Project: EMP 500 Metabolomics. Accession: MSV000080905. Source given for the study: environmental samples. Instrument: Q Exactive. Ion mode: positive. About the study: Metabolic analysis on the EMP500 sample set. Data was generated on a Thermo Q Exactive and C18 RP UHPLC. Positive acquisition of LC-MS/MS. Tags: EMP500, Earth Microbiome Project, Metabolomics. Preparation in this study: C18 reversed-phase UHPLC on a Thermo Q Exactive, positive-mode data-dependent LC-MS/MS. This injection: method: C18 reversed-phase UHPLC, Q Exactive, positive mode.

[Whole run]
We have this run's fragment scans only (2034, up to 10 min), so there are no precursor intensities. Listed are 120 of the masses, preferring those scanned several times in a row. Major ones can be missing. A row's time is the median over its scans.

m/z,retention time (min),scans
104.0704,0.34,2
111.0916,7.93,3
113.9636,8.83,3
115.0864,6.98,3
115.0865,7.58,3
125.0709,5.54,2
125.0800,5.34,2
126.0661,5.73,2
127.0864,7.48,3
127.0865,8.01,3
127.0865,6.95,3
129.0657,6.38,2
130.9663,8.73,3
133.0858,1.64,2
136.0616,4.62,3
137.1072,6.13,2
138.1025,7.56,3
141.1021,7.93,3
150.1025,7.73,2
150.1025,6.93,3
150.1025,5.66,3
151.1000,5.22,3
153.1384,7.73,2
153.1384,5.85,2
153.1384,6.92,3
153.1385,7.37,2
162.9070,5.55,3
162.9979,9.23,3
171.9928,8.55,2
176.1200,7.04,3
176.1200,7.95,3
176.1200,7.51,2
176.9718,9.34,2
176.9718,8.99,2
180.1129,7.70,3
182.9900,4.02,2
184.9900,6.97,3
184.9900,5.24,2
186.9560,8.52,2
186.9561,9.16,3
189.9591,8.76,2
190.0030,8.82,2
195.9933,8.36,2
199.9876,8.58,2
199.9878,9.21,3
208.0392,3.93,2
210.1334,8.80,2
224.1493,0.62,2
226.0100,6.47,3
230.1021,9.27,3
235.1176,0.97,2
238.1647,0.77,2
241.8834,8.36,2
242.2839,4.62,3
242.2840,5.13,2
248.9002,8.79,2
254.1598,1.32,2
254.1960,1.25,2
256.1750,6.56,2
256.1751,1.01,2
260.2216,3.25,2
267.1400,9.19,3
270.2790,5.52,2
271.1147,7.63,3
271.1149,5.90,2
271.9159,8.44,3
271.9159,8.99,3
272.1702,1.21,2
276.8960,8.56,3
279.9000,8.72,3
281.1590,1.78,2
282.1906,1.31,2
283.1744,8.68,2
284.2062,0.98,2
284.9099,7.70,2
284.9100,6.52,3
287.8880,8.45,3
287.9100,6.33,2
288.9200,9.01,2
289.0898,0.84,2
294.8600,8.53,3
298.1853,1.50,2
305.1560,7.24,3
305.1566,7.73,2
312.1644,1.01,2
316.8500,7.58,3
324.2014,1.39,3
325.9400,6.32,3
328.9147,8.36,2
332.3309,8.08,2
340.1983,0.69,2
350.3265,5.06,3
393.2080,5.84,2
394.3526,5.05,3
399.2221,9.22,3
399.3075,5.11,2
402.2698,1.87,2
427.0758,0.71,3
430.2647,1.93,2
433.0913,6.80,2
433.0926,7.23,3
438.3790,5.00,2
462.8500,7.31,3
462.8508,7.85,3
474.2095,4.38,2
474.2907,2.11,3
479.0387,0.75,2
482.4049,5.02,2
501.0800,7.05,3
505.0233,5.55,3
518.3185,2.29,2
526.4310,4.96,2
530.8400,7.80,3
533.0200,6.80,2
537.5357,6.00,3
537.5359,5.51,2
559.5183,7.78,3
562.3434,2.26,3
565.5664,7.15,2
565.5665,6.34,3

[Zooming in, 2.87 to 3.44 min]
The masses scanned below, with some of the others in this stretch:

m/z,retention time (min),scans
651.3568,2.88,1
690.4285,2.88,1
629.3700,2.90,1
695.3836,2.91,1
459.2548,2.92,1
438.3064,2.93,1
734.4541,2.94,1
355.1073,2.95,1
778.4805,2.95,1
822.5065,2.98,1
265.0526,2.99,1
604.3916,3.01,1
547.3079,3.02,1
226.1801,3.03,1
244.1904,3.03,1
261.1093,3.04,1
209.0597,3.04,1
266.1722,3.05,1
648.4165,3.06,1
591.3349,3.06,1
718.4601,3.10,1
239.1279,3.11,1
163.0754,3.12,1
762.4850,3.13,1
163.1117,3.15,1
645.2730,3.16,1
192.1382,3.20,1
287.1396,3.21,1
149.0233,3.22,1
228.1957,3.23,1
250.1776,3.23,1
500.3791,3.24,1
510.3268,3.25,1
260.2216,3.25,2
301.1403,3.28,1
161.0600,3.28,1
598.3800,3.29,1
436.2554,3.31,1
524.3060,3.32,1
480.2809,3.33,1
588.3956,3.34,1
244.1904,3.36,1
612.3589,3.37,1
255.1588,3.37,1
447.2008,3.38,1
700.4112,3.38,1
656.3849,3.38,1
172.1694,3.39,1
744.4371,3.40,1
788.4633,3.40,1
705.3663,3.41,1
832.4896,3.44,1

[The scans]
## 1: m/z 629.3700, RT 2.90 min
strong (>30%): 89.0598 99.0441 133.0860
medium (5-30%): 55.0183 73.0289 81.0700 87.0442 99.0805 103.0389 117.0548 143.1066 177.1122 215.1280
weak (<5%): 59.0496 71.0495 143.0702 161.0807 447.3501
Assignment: Ion formula probably C29H57O14+.
Peak assignments: 55.0183: C3H3O+ | 73.0289: C3H5O2+ | 81.0700: C6H9+ | 87.0442: C4H7O2+ | 89.0598: C4H9O2+ | 99.0441: C5H7O2+ | 99.0805: C6H11O+ | 103.0389: C4H7O3+ | 117.0548: C5H9O3+ | 143.1066: C8H15O2+ | 177.1122: C8H17O4+ | 215.1280: C11H19O4+

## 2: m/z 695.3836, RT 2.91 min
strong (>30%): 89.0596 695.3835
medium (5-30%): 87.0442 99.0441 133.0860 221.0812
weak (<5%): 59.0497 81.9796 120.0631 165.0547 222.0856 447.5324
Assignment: C31H60NaO15+; most likely C31H60O15 as [M+Na]+. No structure assigned. This ion alone may not settle the call.
Peak assignments: 59.0497: C3H7O+ | 87.0442: C4H7O2+ | 89.0596: C4H9O2+ | 99.0441: C5H7O2+ | 165.0547: C9H9O3+ | 221.0812: C12H13O4+ | 695.3835: C31H60NaO15+ (precursor)

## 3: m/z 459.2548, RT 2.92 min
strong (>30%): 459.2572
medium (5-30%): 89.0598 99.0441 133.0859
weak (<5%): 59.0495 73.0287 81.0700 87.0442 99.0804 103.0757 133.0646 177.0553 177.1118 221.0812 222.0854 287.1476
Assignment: Fragments with one fitting formula: 99.0441 C5H7O2+, 89.0598 C4H9O2+, 87.0442 C4H7O2+, 73.0287 C3H5O2+, 59.0495 C3H7O+. Possible markers: 89.0598 (polyethylene glycol unit). Formula candidates: C21H40NaO9+, score 0.26. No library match.

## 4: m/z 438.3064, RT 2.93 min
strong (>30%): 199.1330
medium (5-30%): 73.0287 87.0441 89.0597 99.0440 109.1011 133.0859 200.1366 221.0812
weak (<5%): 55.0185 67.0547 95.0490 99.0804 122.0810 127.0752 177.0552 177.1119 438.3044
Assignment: Formula candidates: C21H44NO8+, score 0.62. Top candidate: [M+NH4]+ of C21H40O8. If C21H44NO8+: assigned ions: 221.0812 C12H13O4+, 199.1330 C11H19O3+, 109.1011 C8H13+, 99.0440 C5H7O2+, 89.0597 C4H9O2+, 87.0441 C4H7O2+, 73.0287 C3H5O2+. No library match.

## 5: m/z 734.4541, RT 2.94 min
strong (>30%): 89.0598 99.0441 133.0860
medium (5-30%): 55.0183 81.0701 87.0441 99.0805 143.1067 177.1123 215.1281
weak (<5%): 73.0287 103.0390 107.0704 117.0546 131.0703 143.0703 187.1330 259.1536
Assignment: C33H68NO16+; most likely C33H64O16 as [M+NH4]+. No structure assigned.
Peak assignments: 55.0183: C3H3O+ | 73.0287: C3H5O2+ | 81.0701: C6H9+ | 87.0441: C4H7O2+ | 89.0598: C4H9O2+ | 99.0441: C5H7O2+ | 99.0805: C6H11O+ | 143.0703: C7H11O3+ | 143.1067: C8H15O2+ | 177.1123: C8H17O4+ | 187.1330: C10H19O3+ | 215.1281: C11H19O4+

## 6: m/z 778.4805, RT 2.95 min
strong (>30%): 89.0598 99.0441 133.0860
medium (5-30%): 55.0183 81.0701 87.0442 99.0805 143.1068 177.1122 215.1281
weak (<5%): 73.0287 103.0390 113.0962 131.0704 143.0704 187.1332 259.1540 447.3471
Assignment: C35H72NO17+; most likely C35H68O17 as [M+NH4]+. No structure assigned.
Peak assignments: 55.0183: C3H3O+ | 73.0287: C3H5O2+ | 81.0701: C6H9+ | 87.0442: C4H7O2+ | 89.0598: C4H9O2+ | 99.0441: C5H7O2+ | 99.0805: C6H11O+ | 131.0704: C6H11O3+ | 143.0704: C7H11O3+ | 143.1068: C8H15O2+ | 177.1122: C8H17O4+ | 187.1332: C10H19O3+ | 215.1281: C11H19O4+
Ranked candidates for C35H68O17 [M+NH4]+: 0.16 C#CCOCCOCCOCCOCCOCCOCCOCCOCCOCCOCCOCCOCCOCCOCCOCCOCCO | 0.84 not listed

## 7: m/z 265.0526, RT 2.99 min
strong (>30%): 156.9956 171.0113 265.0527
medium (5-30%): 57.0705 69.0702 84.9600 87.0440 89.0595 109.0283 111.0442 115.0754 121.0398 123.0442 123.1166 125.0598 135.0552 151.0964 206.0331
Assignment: Formula candidates: C13H13O4S+, score 0.69. Top candidate: [M+H]+ of C13H12O4S. If C13H13O4S+: peaks explained: 171.0113 C7H7O3S+, 156.9956 C6H5O3S+, 125.0598 C7H9O2+, 123.0442 C7H7O2+, 111.0442 C6H7O2+, 109.0283 C6H5O2+, 87.0440 C4H7O2+, 69.0702 C5H9+. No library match.

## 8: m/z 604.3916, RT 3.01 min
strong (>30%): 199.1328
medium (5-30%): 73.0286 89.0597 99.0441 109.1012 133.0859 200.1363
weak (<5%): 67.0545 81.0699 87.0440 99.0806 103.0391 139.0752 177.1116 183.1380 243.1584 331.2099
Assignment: Ion formula probably C27H58NO13+. A better scan would help confirm this.
Peak assignments: 73.0286: C3H5O2+ | 89.0597: C4H9O2+ | 99.0441: C5H7O2+ | 109.1012: C8H13+ | 199.1328: C11H19O3+
Ranked candidates for C27H54O13 [M+NH4]+: 0.13 CCC(C)C(=O)OCCOCCOCCOCCOCCOCCOCCOCCOCCOCCOCCO | 0.03 CC(C)CC(=O)OCCOCCOCCOCCOCCOCCOCCOCCOCCOCCOCCO (in silico) | 0.03 CCCCC(=O)OCCOCCOCCOCCOCCOCCOCCOCCOCCOCCOCCO (in silico) | 0.81 not listed

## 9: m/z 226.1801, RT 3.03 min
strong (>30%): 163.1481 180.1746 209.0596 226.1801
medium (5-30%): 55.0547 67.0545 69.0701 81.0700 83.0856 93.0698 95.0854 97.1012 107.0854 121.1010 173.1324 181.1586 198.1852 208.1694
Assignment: The ion is C13H24NO2+.
Peak assignments: 55.0547: C4H7+ | 67.0545: C5H7+ | 69.0701: C5H9+ | 81.0700: C6H9+ | 83.0856: C6H11+ | 93.0698: C7H9+ | 95.0854: C7H11+ | 97.1012: C7H13+ | 107.0854: C8H11+ | 121.1010: C9H13+ | 163.1481: C12H19+ loss of CH5NO2 | 173.1324: C13H17+ loss of 2 H2O + NH3 | 180.1746: C12H22N+ loss of CH2O2 | 181.1586: C12H21O+ loss of CH3NO | 198.1852: C12H24NO+ loss of CO | 208.1694: C13H22NO+ loss of H2O | 226.1801: C13H24NO2+ (precursor)

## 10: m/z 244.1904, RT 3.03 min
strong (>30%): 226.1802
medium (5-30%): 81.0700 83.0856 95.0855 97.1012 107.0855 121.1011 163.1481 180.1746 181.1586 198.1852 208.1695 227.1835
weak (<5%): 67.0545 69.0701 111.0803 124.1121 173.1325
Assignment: C13H26NO3+; most likely C13H25NO3 as [M+H]+. No structure assigned.
Peak assignments: 81.0700: C6H9+ | 83.0856: C6H11+ | 95.0855: C7H11+ | 97.1012: C7H13+ | 107.0855: C8H11+ | 121.1011: C9H13+ | 163.1481: C12H19+ | 173.1325: C13H17+ | 180.1746: C12H22N+ loss of CH2O2 + H2O | 181.1586: C12H21O+ loss of CH5NO2 | 198.1852: C12H24NO+ loss of CH2O2 | 208.1695: C13H22NO+ loss of 2 H2O | 226.1802: C13H24NO2+ loss of H2O
Ranked candidates for C13H25NO3 [M+H]+: 0.21 13-amino-13-oxotridecanoic acid, NC(=O)CCCCCCCCCCCC(=O)O (in silico) | 0.79 not listed

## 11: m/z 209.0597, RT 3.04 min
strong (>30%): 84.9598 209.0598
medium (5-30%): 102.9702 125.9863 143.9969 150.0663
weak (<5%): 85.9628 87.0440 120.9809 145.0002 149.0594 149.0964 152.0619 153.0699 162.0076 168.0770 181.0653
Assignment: Probably not a sample metabolite as such: calcium adduct ion, CaC8H13N2O2+.

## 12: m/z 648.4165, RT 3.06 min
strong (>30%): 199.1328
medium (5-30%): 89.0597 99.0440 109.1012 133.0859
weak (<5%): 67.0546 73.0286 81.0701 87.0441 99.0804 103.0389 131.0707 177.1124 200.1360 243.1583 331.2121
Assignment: C29H62NO14+; most likely C29H58O14 as [M+NH4]+. No structure assigned. A better scan would help confirm this.
Peak assignments: 73.0286: C3H5O2+ | 89.0597: C4H9O2+ | 99.0440: C5H7O2+ | 109.1012: C8H13+ | 199.1328: C11H19O3+
Ranked candidates for C29H58O14 [M+NH4]+: 0.15 CCC(C)C(=O)OCCOCCOCCOCCOCCOCCOCCOCCOCCOCCOCCOCCO | 0.05 CC(C)CC(=O)OCCOCCOCCOCCOCCOCCOCCOCCOCCOCCOCCOCCO (in silico) | 0.04 CCCCC(=O)OCCOCCOCCOCCOCCOCCOCCOCCOCCOCCOCCOCCO (in silico) | 0.76 not listed

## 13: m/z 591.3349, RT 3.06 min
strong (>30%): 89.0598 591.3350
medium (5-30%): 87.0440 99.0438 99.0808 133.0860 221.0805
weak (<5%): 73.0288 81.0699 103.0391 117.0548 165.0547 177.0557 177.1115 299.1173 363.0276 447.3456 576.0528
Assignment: Fragments with one fitting formula: 117.0548 C5H9O3+, 103.0391 C4H7O3+, 99.0808 C6H11O+, 89.0598 C4H9O2+, 87.0440 C4H7O2+, 81.0699 C6H9+, 73.0288 C3H5O2+. Possible markers: 89.0598 (polyethylene glycol unit). Formula candidates: C29H51O12+, score 0.16. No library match.

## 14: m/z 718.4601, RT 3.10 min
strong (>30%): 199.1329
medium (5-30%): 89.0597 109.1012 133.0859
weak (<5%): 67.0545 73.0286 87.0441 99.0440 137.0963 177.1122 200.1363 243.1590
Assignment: C33H68NO15+; most likely C33H64O15 as [M+NH4]+. No structure assigned.
Peak assignments: 67.0545: C5H7+ | 73.0286: C3H5O2+ | 89.0597: C4H9O2+ | 109.1012: C8H13+ | 199.1329: C11H19O3+

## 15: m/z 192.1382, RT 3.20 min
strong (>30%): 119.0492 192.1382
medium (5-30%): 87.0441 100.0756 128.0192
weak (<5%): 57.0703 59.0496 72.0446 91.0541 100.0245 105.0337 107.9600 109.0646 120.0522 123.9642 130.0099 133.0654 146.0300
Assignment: The ion is C12H18NO+.
Peak assignments: 57.0703: C4H9+ | 100.0756: C5H10NO+ loss of C7H8 | 119.0492: C8H7O+ loss of C4H11N | 192.1382: C12H18NO+ (precursor)

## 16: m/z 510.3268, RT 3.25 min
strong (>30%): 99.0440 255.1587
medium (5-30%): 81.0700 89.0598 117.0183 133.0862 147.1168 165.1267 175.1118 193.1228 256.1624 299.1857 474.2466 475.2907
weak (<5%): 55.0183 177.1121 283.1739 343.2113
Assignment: C24H48NO10+; most likely C24H44O10 as [M+NH4]+. No structure assigned.
Peak assignments: 81.0700: C6H9+ | 89.0598: C4H9O2+ | 99.0440: C5H7O2+ | 117.0183: C4H5O4+ | 147.1168: C11H15+ | 165.1267: C11H17O+ | 175.1118: C12H15O+ | 193.1228: C12H17O2+ | 255.1587: C14H23O4+ | 475.2907: C24H43O9+ loss of H2O + NH3

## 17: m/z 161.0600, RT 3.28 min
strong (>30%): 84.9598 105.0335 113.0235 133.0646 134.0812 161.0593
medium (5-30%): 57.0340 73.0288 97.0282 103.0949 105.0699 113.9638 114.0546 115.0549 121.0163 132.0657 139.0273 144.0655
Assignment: Ion formula probably C10H9O2+.
Peak assignments: 57.0340: C3H5O+ | 73.0288: C3H5O2+ loss of C7H4 | 97.0282: C5H5O2+ loss of C5H4 | 105.0335: C7H5O+ loss of C3H4O | 105.0699: C8H9+ loss of C2O2 | 115.0549: C9H7+ loss of CH2O2 | 133.0646: C9H9O+ loss of CO | 161.0593: C10H9O2+ (precursor)
Ranked candidates: 0.10 3-Benzoylpropionic acid, O=C(O)CCC(=O)c1ccccc1 as [M+H-H2O]+ | 0.04 4-phenylfuran-2(5h)-one, O=C1C=C(c2ccccc2)CO1 as [M+H]+ | 0.86 not listed

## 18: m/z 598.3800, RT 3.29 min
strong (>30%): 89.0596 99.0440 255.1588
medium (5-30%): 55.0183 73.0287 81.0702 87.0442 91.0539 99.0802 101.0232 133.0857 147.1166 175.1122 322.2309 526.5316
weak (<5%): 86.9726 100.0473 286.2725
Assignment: Ion formula probably C28H56NO12+. A better scan would help confirm this.
Peak assignments: 55.0183: C3H3O+ | 73.0287: C3H5O2+ | 81.0702: C6H9+ | 87.0442: C4H7O2+ | 89.0596: C4H9O2+ | 91.0539: C7H7+ | 99.0440: C5H7O2+ | 99.0802: C6H11O+ | 101.0232: C4H5O3+ | 147.1166: C11H15+ | 175.1122: C12H15O+ | 255.1588: C14H23O4+

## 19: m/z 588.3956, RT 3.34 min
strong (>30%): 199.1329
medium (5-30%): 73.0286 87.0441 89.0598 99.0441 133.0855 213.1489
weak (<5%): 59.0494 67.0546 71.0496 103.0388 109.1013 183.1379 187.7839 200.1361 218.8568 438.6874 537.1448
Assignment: C27H58NO12+; most likely C27H54O12 as [M+NH4]+. No structure assigned.
Peak assignments: 73.0286: C3H5O2+ | 87.0441: C4H7O2+ | 89.0598: C4H9O2+ | 99.0441: C5H7O2+ | 199.1329: C11H19O3+ | 213.1489: C12H21O3+

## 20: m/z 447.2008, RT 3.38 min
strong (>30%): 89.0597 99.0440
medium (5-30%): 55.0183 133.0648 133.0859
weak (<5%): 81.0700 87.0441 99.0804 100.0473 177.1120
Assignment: The ion is C24H31O8+.
Peak assignments: 55.0183: C3H3O+ | 87.0441: C4H7O2+ | 89.0597: C4H9O2+ | 99.0440: C5H7O2+ | 133.0648: C9H9O+

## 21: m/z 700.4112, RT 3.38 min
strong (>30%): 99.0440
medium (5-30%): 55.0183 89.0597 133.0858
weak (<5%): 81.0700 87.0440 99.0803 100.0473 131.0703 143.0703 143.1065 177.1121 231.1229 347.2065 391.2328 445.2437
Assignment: C32H62NO15+; most likely C32H58O15 as [M+NH4]+. No structure assigned. Class: Carboxylic acids and derivatives.
Peak assignments: 55.0183: C3H3O+ | 89.0597: C4H9O2+ | 99.0440: C5H7O2+ | 99.0803: C6H11O+

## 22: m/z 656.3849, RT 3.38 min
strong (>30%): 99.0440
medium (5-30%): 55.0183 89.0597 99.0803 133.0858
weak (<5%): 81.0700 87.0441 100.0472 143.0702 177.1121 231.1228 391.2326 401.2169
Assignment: C30H58NO14+; most likely C30H54O14 as [M+NH4]+. No structure assigned.
Peak assignments: 55.0183: C3H3O+ | 89.0597: C4H9O2+ | 99.0440: C5H7O2+ | 99.0803: C6H11O+ | 143.0702: C7H11O3+

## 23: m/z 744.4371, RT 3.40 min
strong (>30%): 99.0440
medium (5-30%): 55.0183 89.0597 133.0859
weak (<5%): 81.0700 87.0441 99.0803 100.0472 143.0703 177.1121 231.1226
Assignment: C34H66NO16+; most likely C34H62O16 as [M+NH4]+. No structure assigned.
Peak assignments: 55.0183: C3H3O+ | 89.0597: C4H9O2+ | 99.0440: C5H7O2+ | 99.0803: C6H11O+

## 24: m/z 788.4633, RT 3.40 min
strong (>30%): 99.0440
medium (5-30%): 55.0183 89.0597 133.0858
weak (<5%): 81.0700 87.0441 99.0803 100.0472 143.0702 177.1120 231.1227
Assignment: C36H70NO17+; most likely C36H66O17 as [M+NH4]+. No structure assigned.
Peak assignments: 55.0183: C3H3O+ | 89.0597: C4H9O2+ | 99.0440: C5H7O2+ | 99.0803: C6H11O+ | 143.0702: C7H11O3+

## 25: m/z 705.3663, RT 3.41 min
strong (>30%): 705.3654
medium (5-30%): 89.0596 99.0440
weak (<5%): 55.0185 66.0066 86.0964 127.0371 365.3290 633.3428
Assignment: Appears at about the same time as scan 21, and the two masses fit one molecule, C32H58O15, as [M+NH4]+ there and [M+Na]+ here. Going by this scan only: Fragments with one fitting formula: 89.0596 C4H9O2+, 86.0964 C5H12N+, 55.0185 C3H3O+. Possible markers: 89.0596 (polyethylene glycol unit), 86.0964 (leucine or isoleucine immonium). No formula scored well. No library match.

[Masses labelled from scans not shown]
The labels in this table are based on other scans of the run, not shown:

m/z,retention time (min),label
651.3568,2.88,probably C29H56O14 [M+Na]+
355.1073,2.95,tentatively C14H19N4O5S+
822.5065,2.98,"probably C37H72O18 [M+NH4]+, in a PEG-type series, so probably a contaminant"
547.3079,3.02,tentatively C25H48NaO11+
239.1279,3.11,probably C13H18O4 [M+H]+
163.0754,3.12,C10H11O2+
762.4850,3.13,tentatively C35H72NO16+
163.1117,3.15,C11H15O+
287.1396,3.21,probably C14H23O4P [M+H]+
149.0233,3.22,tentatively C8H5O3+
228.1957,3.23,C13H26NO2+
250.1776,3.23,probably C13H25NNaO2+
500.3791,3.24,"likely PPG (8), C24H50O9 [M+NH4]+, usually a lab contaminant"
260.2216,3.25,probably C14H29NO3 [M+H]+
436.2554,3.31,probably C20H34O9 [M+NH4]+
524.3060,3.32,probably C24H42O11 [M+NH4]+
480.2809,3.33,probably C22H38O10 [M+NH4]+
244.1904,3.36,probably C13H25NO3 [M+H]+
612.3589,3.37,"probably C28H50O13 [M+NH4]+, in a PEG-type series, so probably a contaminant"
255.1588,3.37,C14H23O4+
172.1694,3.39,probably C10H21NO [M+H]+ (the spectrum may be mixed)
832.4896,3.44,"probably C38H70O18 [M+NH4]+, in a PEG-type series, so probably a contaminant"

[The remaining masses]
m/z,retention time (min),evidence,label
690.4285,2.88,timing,probably [M+NH4]+ of the molecule that gives 695.3836 (C31H60O15)
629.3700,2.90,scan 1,tentatively C29H57O14+
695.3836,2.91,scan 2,probably C31H60O15 [M+Na]+
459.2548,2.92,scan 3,not assigned
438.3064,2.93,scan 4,not assigned
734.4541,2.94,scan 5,"probably C33H64O16 [M+NH4]+, in a PEG-type series, so probably a contaminant"
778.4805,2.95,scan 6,"probably C35H68O17 [M+NH4]+, in a PEG-type series, so probably a contaminant"
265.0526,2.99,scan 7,not assigned
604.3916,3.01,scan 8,tentatively C27H58NO13+
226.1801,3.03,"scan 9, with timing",probably [M+H-H2O]+ of the molecule that gives 244.1904 (C13H25NO3)
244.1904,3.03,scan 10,probably C13H25NO3 [M+H]+
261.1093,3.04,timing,probably [M+Na]+ of the molecule that gives 239.1279 (C13H18O4)
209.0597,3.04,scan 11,probably a calcium adduct ion
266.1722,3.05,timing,probably [M+Na]+ of the molecule that gives 244.1904 (C13H25NO3)
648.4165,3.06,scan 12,probably C29H58O14 [M+NH4]+
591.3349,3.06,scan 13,not assigned
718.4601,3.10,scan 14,probably C33H64O15 [M+NH4]+
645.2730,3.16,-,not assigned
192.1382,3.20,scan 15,C12H18NO+
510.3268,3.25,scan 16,probably C24H44O10 [M+NH4]+
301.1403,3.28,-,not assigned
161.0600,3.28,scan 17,tentatively C10H9O2+
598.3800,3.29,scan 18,tentatively C28H56NO12+
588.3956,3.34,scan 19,probably C27H54O12 [M+NH4]+
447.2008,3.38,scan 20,C24H31O8+
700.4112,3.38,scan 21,"probably C32H58O15 [M+NH4]+, in a PEG-type series, so probably a contaminant"
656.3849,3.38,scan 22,"probably C30H54O14 [M+NH4]+, in a PEG-type series, so probably a contaminant"
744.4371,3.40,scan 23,"probably C34H62O16 [M+NH4]+, in a PEG-type series, so probably a contaminant"
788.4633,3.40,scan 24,"probably C36H66O17 [M+NH4]+, in a PEG-type series, so probably a contaminant"
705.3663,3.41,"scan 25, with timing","probably [M+Na]+ of the molecule that gives 700.4112 (C32H58O15), in a PEG-type series, so probably a contaminant"

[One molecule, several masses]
- At 2.91 min, 2 masses probably come from one molecule, C31H60O15: 695.3836 [M+Na]+ and 690.4285 [M+NH4]+.
- At 3.03 min, 3 masses probably come from one molecule, C13H25NO3: 244.1904 [M+H]+, 266.1722 [M+Na]+ and 226.1801 [M+H-H2O]+.
- At 3.11 min, 2 masses probably come from one molecule, C13H18O4: 239.1279 [M+H]+ and 261.1093 [M+Na]+.
- At 3.38 min, 2 masses probably come from one molecule, C32H58O15, in a PEG-type series, so probably a contaminant: 700.4112 [M+NH4]+ and 705.3663 [M+Na]+.